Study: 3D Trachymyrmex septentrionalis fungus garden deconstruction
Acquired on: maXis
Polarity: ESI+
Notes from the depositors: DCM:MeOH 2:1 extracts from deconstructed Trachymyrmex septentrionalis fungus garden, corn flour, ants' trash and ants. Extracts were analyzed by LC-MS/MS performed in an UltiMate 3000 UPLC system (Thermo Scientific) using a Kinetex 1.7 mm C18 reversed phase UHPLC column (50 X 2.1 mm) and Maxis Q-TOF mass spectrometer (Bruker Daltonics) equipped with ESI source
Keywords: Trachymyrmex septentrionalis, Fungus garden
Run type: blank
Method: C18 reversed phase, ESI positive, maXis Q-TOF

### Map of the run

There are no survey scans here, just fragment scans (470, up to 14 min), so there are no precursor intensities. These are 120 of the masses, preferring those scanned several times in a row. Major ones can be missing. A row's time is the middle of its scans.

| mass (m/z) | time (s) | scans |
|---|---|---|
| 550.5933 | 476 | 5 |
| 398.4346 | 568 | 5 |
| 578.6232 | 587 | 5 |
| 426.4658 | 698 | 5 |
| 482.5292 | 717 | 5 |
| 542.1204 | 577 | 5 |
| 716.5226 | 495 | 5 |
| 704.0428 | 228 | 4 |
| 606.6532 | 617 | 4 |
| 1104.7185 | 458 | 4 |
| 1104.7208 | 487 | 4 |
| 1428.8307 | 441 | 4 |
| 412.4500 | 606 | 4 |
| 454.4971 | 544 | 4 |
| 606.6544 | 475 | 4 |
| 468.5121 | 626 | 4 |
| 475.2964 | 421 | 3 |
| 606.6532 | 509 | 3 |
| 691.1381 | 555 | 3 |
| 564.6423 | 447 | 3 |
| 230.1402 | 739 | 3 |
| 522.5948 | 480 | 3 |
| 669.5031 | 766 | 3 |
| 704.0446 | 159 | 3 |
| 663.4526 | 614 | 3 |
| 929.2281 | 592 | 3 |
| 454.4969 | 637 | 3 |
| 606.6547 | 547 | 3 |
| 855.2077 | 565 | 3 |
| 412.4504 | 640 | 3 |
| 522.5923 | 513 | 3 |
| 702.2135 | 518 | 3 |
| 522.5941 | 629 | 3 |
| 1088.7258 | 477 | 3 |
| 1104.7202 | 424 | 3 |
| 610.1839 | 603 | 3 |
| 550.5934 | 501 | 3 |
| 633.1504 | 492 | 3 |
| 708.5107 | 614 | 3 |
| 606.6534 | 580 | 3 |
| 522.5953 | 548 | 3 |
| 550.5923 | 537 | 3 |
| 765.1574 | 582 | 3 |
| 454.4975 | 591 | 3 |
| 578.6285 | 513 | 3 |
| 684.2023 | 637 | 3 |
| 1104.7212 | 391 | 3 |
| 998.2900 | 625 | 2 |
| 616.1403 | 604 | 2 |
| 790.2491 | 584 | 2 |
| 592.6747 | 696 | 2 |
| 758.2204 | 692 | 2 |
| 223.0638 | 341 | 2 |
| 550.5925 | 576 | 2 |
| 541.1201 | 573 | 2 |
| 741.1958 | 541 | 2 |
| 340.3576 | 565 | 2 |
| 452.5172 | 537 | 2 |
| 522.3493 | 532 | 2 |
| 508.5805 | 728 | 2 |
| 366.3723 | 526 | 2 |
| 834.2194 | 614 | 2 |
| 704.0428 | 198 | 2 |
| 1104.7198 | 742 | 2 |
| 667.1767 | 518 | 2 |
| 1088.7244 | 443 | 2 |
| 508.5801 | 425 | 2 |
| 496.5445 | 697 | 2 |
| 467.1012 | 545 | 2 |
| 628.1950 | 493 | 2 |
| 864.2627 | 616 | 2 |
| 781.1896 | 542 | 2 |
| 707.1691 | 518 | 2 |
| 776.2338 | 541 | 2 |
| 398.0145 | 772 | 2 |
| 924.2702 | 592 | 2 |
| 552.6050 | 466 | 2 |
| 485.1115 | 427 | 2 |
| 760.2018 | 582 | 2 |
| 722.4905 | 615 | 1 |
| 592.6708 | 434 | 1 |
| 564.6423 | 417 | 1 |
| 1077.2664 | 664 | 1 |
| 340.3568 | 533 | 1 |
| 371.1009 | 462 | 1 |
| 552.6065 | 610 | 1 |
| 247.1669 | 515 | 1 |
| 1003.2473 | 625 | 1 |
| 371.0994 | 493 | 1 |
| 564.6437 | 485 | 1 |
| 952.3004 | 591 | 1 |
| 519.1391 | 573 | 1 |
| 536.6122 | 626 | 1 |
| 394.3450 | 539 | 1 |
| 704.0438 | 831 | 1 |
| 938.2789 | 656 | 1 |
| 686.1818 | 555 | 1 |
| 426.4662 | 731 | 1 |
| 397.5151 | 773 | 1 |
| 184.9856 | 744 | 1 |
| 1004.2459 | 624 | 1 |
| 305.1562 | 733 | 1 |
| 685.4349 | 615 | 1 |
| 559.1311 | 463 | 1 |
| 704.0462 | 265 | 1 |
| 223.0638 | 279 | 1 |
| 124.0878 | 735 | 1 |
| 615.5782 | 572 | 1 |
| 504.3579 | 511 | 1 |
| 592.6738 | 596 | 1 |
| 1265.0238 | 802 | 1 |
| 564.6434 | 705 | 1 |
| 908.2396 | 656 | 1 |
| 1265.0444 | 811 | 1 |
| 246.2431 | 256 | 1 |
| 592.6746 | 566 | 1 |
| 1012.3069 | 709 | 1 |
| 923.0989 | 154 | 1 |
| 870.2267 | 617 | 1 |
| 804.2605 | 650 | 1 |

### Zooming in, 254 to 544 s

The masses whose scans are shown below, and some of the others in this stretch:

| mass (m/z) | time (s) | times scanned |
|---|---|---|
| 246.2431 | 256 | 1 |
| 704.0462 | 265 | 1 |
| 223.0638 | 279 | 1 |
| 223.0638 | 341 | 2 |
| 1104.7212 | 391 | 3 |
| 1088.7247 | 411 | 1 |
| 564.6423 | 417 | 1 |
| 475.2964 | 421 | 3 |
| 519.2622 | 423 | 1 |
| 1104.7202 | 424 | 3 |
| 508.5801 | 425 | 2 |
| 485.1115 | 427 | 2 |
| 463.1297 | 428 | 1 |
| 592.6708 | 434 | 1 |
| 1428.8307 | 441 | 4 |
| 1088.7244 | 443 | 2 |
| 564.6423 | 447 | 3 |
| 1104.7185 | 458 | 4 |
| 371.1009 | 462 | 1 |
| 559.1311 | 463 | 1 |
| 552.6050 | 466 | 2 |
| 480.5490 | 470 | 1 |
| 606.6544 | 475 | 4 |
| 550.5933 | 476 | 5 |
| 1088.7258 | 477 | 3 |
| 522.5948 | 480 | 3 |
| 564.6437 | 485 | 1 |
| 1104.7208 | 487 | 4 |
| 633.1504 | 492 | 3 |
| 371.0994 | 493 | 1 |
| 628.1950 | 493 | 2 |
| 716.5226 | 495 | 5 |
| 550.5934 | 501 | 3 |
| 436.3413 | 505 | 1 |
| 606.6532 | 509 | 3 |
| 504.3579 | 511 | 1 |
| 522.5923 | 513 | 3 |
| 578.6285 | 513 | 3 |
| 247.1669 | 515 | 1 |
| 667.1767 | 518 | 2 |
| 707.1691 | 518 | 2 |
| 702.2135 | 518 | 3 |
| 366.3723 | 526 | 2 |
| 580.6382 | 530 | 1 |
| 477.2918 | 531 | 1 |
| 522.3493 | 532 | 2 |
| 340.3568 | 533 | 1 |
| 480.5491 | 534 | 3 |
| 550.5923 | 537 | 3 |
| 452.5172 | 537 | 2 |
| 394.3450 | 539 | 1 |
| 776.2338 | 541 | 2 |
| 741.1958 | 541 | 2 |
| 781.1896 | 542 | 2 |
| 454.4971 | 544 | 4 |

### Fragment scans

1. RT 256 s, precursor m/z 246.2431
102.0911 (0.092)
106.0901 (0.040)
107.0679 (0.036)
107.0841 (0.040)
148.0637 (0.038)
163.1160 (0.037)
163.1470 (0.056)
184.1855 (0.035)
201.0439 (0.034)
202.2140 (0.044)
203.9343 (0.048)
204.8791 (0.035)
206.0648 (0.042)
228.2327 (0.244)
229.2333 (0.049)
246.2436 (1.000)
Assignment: Ion formula C14H32NO2+; adduct and structure open. This scan alone may not settle the call.

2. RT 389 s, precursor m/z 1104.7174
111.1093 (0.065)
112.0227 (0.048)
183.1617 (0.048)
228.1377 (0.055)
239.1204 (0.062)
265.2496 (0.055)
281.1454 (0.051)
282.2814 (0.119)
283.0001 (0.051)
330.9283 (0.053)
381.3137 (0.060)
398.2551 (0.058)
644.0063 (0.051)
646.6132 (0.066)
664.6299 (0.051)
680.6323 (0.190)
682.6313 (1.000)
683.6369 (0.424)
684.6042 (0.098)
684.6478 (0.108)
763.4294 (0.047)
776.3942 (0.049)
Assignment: Best ion formula, uncertain: C54H107NO19P+. Estimated probability 0.58.
Chance of each structure for C54H106NO19P [M+H]+: MIPC-D (C24), CCCCCCCCCCCCCCCCCCCCCC(O)C(O)C(=O)NC(COP(=O)(O)OC1C(O)C(O)C(O)C(O)C1OC1OC(CO)C(O)C(O)C1O)C(O)C(O)CCCCCCCCCCCCCC, p=0.38; something else, p=0.62
Annotated peaks: m/z 763.4294 C34H68O16P+; m/z 684.6042 C41H83NO4P+; m/z 682.6313 C42H85NO3P+; m/z 646.6132 C42H80NO3+; m/z 398.2551 C21H36NO6+; m/z 381.3137 C20H46O4P+; m/z 283.0001 C11H8O7P+; m/z 282.2814 C18H36NO+

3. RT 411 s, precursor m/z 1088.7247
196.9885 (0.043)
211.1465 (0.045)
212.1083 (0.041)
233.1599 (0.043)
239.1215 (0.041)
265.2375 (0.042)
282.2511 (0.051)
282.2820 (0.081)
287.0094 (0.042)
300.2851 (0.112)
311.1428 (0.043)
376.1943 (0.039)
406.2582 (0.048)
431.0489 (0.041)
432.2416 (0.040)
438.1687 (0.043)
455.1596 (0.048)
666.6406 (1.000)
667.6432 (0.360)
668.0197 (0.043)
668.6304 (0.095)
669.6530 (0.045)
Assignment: Best ion formula, uncertain: C54H107NO18P+. Estimated probability 0.73.
Annotated peaks: m/z 669.6530 C46H85O2+; m/z 666.6406 C42H84NO4+; m/z 432.2416 C24H34NO6+; m/z 287.0094 C14H8O5P+; m/z 282.2820 C18H36NO+; m/z 212.1083 C14H14NO+; m/z 211.1465 C9H24O3P+

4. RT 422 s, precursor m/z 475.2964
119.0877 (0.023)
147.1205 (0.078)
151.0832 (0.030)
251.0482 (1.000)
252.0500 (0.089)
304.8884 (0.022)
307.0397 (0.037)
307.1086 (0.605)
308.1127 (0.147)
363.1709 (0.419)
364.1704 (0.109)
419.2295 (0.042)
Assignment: Ion C28H44O4P+, likely [M+H]+ of C28H43O4P; structure open. Estimated probability 0.89. Class: Organic phosphoric acids and derivatives.
Annotated peaks: m/z 363.1709 C20H28O4P+ loss of C8H16; m/z 307.1086 C16H20O4P+ loss of C12H24; m/z 251.0482 C12H12O4P+

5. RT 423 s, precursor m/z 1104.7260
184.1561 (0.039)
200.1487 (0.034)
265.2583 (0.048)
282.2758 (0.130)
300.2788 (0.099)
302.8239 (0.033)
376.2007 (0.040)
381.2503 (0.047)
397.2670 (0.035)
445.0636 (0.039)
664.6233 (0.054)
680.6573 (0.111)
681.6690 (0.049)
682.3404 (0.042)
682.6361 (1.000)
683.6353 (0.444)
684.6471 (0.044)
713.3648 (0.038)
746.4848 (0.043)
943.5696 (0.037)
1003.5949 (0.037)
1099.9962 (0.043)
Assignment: Tentatively MIPC-D (C24), CCCCCCCCCCCCCCCCCCCCCC(O)C(O)C(=O)NC(COP(=O)(O)OC1C(O)C(O)C(O)C(O)C1OC1OC(CO)C(O)C(O)C1O)C(O)C(O)CCCCCCCCCCCCCC or a related isomer (C54H106NO19P, [M+H]+). Estimated probability 0.52.
Chance of each structure for C54H106NO19P [M+H]+: MIPC-D (C24), CCCCCCCCCCCCCCCCCCCCCC(O)C(O)C(=O)NC(COP(=O)(O)OC1C(O)C(O)C(O)C(O)C1OC1OC(CO)C(O)C(O)C1O)C(O)C(O)CCCCCCCCCCCCCC, p=0.10; something else, p=0.90
Annotated peaks: m/z 746.4848 C35H73NO13P+; m/z 684.6471 C42H87NO3P+; m/z 682.6361 C42H84NO5+; m/z 682.3404 C27H57NO16P+; m/z 680.6573 C43H86NO4+; m/z 664.6233 C42H82NO4+; m/z 381.2503 C18H37O8+

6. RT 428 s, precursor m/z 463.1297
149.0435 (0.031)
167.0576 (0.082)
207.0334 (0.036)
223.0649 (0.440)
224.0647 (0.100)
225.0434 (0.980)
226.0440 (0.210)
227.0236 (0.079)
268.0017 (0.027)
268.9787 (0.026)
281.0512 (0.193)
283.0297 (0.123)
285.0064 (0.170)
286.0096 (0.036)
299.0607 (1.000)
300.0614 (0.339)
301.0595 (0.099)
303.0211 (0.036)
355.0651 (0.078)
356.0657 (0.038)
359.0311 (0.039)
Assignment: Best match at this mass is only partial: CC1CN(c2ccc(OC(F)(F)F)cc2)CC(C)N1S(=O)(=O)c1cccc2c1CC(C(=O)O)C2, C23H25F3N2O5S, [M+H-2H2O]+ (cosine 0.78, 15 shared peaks).

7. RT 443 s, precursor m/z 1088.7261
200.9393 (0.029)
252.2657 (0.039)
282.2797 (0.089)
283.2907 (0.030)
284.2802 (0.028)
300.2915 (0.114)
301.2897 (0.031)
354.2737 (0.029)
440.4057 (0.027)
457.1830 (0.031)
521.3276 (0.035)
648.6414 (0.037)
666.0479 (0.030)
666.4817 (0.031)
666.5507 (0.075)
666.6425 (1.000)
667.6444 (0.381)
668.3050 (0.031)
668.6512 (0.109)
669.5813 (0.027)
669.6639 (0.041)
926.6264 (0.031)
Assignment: Best ion formula, uncertain: C54H107NO18P+. This scan alone may not settle the call. Estimated probability 0.72.
Chance of each structure for C54H106NO18P [M+H]+: MIPC t18:0/24:0, CCCCCCCCCCCCCCCCCCCCCCC(O)C(=O)NC(COP(=O)(O)OC1C(O)C(O)C(O)C(O)C1OC1OC(CO)C(O)C(O)C1O)C(O)C(O)CCCCCCCCCCCCCC, p=0.12; something else, p=0.88
Annotated peaks: m/z 666.6425 C42H84NO4+; m/z 666.5507 C36H76NO9+; m/z 300.2915 C18H38NO2+; m/z 282.2797 C18H36NO+

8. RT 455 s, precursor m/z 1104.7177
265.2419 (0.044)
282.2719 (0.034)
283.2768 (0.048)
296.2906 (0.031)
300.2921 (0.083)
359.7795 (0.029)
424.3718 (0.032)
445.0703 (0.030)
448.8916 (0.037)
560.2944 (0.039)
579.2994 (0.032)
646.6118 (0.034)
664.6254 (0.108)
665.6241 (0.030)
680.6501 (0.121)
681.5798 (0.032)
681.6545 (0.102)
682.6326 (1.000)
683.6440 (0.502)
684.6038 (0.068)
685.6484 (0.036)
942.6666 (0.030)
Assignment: Tentatively MIPC-D (C24), CCCCCCCCCCCCCCCCCCCCCC(O)C(O)C(=O)NC(COP(=O)(O)OC1C(O)C(O)C(O)C(O)C1OC1OC(CO)C(O)C(O)C1O)C(O)C(O)CCCCCCCCCCCCCC or a related isomer (C54H106NO19P, [M+H]+). Estimated probability 0.52.
Chance of each structure for C54H106NO19P [M+H]+: MIPC-D (C24), CCCCCCCCCCCCCCCCCCCCCC(O)C(O)C(=O)NC(COP(=O)(O)OC1C(O)C(O)C(O)C(O)C1OC1OC(CO)C(O)C(O)C1O)C(O)C(O)CCCCCCCCCCCCCC, p=0.10; something else, p=0.90
Annotated peaks: m/z 684.6038 C41H83NO4P+; m/z 664.6254 C42H82NO4+; m/z 300.2921 C18H38NO2+

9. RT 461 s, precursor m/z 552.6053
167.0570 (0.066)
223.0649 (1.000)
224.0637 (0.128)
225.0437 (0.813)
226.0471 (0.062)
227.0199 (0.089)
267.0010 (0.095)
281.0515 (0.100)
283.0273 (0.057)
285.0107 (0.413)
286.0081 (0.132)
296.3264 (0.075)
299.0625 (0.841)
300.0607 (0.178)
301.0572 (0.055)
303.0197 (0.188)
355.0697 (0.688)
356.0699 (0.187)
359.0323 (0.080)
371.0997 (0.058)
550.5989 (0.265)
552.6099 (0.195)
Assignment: Likely siloxane background ion. Estimated probability 0.95.

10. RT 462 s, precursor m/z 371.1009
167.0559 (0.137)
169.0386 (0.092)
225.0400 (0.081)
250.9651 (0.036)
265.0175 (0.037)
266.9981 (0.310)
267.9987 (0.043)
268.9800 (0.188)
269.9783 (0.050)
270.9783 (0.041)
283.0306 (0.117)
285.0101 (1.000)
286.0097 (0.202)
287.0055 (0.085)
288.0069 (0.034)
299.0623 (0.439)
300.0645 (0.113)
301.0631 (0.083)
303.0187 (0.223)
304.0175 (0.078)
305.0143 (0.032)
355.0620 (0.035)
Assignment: Likely siloxane background ion. Estimated probability 0.95.

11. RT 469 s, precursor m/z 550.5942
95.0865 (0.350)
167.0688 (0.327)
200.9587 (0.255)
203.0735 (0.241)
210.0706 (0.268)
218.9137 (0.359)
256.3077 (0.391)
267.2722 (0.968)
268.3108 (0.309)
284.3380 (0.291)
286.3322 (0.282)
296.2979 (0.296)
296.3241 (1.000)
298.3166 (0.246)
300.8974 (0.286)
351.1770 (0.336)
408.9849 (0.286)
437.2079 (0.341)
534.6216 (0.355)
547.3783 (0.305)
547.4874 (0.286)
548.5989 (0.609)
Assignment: Best ion formula, uncertain: C37H76NO+. This scan alone may not settle the call.

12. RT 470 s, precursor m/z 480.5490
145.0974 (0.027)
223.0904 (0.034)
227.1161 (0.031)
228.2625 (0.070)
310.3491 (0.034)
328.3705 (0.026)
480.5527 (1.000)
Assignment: Best ion formula, uncertain: C33H70N+.

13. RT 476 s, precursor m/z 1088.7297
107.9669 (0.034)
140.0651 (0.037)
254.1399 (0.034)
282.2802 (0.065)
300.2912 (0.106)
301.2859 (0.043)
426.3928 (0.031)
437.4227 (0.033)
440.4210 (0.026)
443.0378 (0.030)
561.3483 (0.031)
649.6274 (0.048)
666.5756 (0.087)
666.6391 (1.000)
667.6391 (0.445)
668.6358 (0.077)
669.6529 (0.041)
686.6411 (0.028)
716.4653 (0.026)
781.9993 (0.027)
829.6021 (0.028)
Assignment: Best ion formula, uncertain: C54H107NO18P+. Estimated probability 0.73.
Annotated peaks: m/z 669.6529 C46H85O2+; m/z 666.6391 C42H84NO4+; m/z 300.2912 C18H38NO2+; m/z 282.2802 C18H36NO+

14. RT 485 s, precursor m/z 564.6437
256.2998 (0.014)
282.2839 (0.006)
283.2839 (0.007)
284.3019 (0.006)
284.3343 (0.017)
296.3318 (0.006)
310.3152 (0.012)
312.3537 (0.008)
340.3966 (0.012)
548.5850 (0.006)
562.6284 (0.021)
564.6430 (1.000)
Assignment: Ion formula C39H82N+; adduct and structure open.

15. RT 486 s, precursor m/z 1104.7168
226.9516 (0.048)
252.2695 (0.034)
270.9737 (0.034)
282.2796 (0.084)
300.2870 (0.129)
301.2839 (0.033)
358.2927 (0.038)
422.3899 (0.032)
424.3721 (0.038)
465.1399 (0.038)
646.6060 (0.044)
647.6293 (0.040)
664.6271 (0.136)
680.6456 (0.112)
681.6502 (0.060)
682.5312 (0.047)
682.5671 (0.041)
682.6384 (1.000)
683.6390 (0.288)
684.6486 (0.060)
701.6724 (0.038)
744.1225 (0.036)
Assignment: Best ion formula, uncertain: C54H107NO19P+. Estimated probability 0.58.
Chance of each structure for C54H106NO19P [M+H]+: MIPC-D (C24), CCCCCCCCCCCCCCCCCCCCCC(O)C(O)C(=O)NC(COP(=O)(O)OC1C(O)C(O)C(O)C(O)C1OC1OC(CO)C(O)C(O)C1O)C(O)C(O)CCCCCCCCCCCCCC, p=0.20; something else, p=0.80
Annotated peaks: m/z 682.6384 C42H84NO5+; m/z 682.5671 C40H76NO7+; m/z 664.6271 C42H82NO4+; m/z 282.2796 C18H36NO+

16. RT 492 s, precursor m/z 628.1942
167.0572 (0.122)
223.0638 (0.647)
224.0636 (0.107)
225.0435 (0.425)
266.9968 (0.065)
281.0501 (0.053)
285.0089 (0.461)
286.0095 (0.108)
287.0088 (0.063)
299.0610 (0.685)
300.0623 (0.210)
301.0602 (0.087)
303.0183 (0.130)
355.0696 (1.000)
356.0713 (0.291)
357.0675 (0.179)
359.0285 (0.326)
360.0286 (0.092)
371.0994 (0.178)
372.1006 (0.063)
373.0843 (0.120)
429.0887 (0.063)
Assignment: Likely siloxane background ion. Estimated probability 0.95.

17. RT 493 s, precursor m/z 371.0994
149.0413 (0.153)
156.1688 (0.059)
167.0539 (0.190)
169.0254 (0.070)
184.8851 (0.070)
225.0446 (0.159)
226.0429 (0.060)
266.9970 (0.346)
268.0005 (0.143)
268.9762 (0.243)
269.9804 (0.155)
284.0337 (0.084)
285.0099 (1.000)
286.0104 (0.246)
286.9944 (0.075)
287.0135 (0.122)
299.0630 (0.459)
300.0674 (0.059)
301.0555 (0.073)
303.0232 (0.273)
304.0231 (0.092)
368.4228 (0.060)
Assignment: Likely siloxane background ion. Estimated probability 0.95.

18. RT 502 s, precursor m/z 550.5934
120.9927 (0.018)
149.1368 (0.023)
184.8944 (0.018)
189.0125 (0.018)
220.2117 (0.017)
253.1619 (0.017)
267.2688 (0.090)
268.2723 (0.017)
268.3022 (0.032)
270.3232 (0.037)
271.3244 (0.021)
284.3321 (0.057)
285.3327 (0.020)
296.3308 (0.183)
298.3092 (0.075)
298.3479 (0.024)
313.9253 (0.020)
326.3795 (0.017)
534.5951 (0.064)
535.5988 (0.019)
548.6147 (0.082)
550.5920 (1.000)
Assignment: Best ion formula, uncertain: C37H76NO+. Estimated probability 0.60.
Annotated peaks: m/z 550.5920 precursor; m/z 326.3795 C22H48N+; m/z 298.3479 C20H44N+; m/z 296.3308 C20H42N+; m/z 284.3321 C19H42N+; m/z 268.3022 C18H38N+; m/z 267.2688 C18H35O+

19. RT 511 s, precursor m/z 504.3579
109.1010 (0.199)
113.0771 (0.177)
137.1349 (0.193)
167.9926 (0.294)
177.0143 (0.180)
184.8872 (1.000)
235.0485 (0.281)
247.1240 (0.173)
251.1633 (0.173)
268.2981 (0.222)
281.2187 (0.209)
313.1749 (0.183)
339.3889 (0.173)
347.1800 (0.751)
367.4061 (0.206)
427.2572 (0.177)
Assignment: Best ion formula, uncertain: C30H51NO3P+. This scan alone may not settle the call. Some main peaks are unassigned, so the spectrum may be mixed.

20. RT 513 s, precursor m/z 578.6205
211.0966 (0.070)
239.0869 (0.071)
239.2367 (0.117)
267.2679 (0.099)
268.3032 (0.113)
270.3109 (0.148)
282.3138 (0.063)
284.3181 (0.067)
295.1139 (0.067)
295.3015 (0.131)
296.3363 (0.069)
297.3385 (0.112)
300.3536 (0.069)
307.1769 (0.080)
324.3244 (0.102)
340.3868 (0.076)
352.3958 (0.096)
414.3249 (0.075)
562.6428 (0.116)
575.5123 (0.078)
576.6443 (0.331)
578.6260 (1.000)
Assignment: No annotation.

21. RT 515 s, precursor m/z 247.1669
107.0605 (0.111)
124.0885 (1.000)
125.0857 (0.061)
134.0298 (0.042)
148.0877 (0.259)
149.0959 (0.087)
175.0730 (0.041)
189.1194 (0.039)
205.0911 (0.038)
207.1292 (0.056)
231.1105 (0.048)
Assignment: Best ion formula, uncertain: C12H19N6+. The call may need more than this one scan. Some main peaks are unassigned, so the spectrum may be mixed.

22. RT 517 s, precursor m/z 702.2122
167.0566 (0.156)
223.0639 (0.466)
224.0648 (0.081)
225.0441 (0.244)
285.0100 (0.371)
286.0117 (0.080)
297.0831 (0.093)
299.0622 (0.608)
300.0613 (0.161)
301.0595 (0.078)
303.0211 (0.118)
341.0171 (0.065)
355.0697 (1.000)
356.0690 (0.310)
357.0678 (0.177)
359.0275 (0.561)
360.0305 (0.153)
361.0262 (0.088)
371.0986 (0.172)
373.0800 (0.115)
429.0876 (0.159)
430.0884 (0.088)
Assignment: Likely siloxane background ion. Estimated probability 0.95.

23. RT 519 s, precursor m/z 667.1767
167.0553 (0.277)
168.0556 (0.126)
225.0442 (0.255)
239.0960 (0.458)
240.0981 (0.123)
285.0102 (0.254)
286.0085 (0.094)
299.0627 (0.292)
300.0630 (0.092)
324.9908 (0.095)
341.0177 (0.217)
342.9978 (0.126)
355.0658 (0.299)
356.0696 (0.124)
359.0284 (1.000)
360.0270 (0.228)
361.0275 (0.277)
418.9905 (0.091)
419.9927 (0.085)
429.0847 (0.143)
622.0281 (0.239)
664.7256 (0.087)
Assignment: Likely siloxane background ion. Estimated probability 0.95.

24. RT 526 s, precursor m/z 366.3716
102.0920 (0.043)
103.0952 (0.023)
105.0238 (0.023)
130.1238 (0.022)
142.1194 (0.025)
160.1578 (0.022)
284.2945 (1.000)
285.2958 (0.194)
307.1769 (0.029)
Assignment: Best ion formula, uncertain: C24H48NO+. This scan alone may not settle the call. Estimated probability 0.69.
Annotated peaks: m/z 284.2945 C18H38NO+ loss of C6H10; m/z 102.0920 C5H12NO+

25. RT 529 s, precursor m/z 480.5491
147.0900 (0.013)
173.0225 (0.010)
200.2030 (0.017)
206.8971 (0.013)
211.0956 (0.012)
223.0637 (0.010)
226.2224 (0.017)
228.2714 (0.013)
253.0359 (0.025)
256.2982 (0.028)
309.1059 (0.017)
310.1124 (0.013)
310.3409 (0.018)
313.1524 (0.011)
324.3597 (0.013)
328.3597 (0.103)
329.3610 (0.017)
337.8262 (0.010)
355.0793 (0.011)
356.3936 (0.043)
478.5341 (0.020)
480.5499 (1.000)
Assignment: Best ion formula, uncertain: C33H70N+.

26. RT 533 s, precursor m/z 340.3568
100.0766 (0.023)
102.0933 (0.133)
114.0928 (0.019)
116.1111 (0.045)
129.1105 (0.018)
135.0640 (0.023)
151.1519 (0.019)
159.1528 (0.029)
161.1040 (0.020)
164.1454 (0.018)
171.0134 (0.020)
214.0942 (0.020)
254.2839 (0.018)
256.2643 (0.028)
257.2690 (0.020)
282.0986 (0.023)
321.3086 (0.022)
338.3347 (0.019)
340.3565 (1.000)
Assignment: Best ion formula, uncertain: C22H46NO+.

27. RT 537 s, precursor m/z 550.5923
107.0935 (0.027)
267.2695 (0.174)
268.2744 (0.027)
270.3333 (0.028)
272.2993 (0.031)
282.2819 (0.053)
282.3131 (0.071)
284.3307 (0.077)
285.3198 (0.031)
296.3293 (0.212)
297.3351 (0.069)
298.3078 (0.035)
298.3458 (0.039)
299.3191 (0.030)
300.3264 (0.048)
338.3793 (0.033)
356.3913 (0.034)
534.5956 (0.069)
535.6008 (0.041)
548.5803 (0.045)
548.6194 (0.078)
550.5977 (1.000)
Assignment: Best ion formula, uncertain: C37H76NO+.

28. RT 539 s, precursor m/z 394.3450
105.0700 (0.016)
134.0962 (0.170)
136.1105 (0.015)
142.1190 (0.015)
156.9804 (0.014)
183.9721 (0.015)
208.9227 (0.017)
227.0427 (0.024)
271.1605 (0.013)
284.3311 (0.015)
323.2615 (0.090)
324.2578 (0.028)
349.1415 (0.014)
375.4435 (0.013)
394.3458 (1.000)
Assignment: Tentatively DODPA, CC(C)(C)CC(C)(C)c1ccc(Nc2ccc(C(C)(C)CC(C)(C)C)cc2)cc1 or a related isomer (C28H43N, [M+H]+). Estimated probability 0.53.
Chance of each structure for C28H43N [M+H]+: DODPA, CC(C)(C)CC(C)(C)c1ccc(Nc2ccc(C(C)(C)CC(C)(C)C)cc2)cc1, p=0.38; something else, p=0.62
Annotated peaks: m/z 394.3458 precursor; m/z 323.2615 C23H33N+•; m/z 134.0962 C9H12N+; m/z 105.0700 C8H9+

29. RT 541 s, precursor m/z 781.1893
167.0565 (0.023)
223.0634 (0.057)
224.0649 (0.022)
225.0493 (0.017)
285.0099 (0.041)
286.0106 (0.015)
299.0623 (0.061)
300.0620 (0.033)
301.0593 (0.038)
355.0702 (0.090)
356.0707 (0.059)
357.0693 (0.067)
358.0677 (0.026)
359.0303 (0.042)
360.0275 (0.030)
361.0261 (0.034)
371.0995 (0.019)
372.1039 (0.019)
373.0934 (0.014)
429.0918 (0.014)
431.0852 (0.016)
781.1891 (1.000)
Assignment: Likely siloxane background ion. Estimated probability 0.95.

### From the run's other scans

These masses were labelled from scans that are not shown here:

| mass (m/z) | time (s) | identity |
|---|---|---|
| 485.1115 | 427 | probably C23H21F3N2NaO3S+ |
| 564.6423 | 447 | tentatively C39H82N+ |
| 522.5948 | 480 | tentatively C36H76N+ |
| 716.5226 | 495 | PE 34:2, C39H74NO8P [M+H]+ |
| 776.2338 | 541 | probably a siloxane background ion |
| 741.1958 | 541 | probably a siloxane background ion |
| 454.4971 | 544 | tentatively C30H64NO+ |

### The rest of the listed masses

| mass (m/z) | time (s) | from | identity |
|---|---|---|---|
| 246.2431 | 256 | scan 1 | probably C14H32NO2+ |
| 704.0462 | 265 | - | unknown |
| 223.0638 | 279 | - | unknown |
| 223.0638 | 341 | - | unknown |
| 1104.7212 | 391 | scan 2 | tentatively C54H107NO19P+ |
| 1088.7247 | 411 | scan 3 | tentatively C54H107NO18P+ |
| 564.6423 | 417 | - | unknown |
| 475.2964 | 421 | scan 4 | probably C28H43O4P [M+H]+ |
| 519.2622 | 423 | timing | probably [M+2Na-H]+ of the molecule that gives 475.2964 (C28H43O4P) |
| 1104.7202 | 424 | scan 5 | tentatively MIPC-D (C24) or an isomer, C54H106NO19P [M+H]+ |
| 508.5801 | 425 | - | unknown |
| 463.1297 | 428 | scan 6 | unknown |
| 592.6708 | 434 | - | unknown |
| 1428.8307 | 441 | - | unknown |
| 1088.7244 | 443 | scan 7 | tentatively C54H107NO18P+ |
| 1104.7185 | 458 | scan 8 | tentatively MIPC-D (C24) or an isomer, C54H106NO19P [M+H]+ |
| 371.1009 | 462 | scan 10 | probably a siloxane background ion |
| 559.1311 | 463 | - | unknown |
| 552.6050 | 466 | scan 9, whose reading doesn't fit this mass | unknown |
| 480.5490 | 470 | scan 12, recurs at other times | tentatively C33H70N+ (perhaps background, or a peak's tail) |
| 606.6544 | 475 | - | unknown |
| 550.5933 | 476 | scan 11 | tentatively C37H76NO+ |
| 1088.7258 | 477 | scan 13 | tentatively C54H107NO18P+ |
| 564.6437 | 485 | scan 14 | probably C39H82N+ |
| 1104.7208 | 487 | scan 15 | tentatively C54H107NO19P+ |
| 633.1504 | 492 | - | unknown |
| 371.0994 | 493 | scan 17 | probably a siloxane background ion |
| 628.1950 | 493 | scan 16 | probably a siloxane background ion |
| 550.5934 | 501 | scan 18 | tentatively C37H76NO+ |
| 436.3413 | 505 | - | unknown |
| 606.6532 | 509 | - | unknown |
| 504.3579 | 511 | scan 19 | tentatively C30H51NO3P+ (the spectrum may be mixed) |
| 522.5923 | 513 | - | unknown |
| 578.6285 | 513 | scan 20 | unknown |
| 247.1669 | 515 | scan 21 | tentatively C12H19N6+ (the spectrum may be mixed) |
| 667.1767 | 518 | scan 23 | probably a siloxane background ion |
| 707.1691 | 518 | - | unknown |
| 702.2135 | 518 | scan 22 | probably a siloxane background ion |
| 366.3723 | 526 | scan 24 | tentatively C24H48NO+ |
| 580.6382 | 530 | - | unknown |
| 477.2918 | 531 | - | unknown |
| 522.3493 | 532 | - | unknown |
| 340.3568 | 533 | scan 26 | tentatively C22H46NO+ |
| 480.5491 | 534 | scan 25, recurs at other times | tentatively C33H70N+ (perhaps background, or a peak's tail) |
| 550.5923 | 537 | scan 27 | tentatively C37H76NO+ |
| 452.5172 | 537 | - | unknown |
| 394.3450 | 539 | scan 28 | tentatively DODPA or an isomer, C28H43N [M+H]+, usually a lab contaminant |
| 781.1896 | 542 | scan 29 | probably a siloxane background ion |

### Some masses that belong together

- At 421 s, 2 masses probably come from one molecule, C28H43O4P: 475.2964 [M+H]+ and 519.2622 [M+2Na-H]+.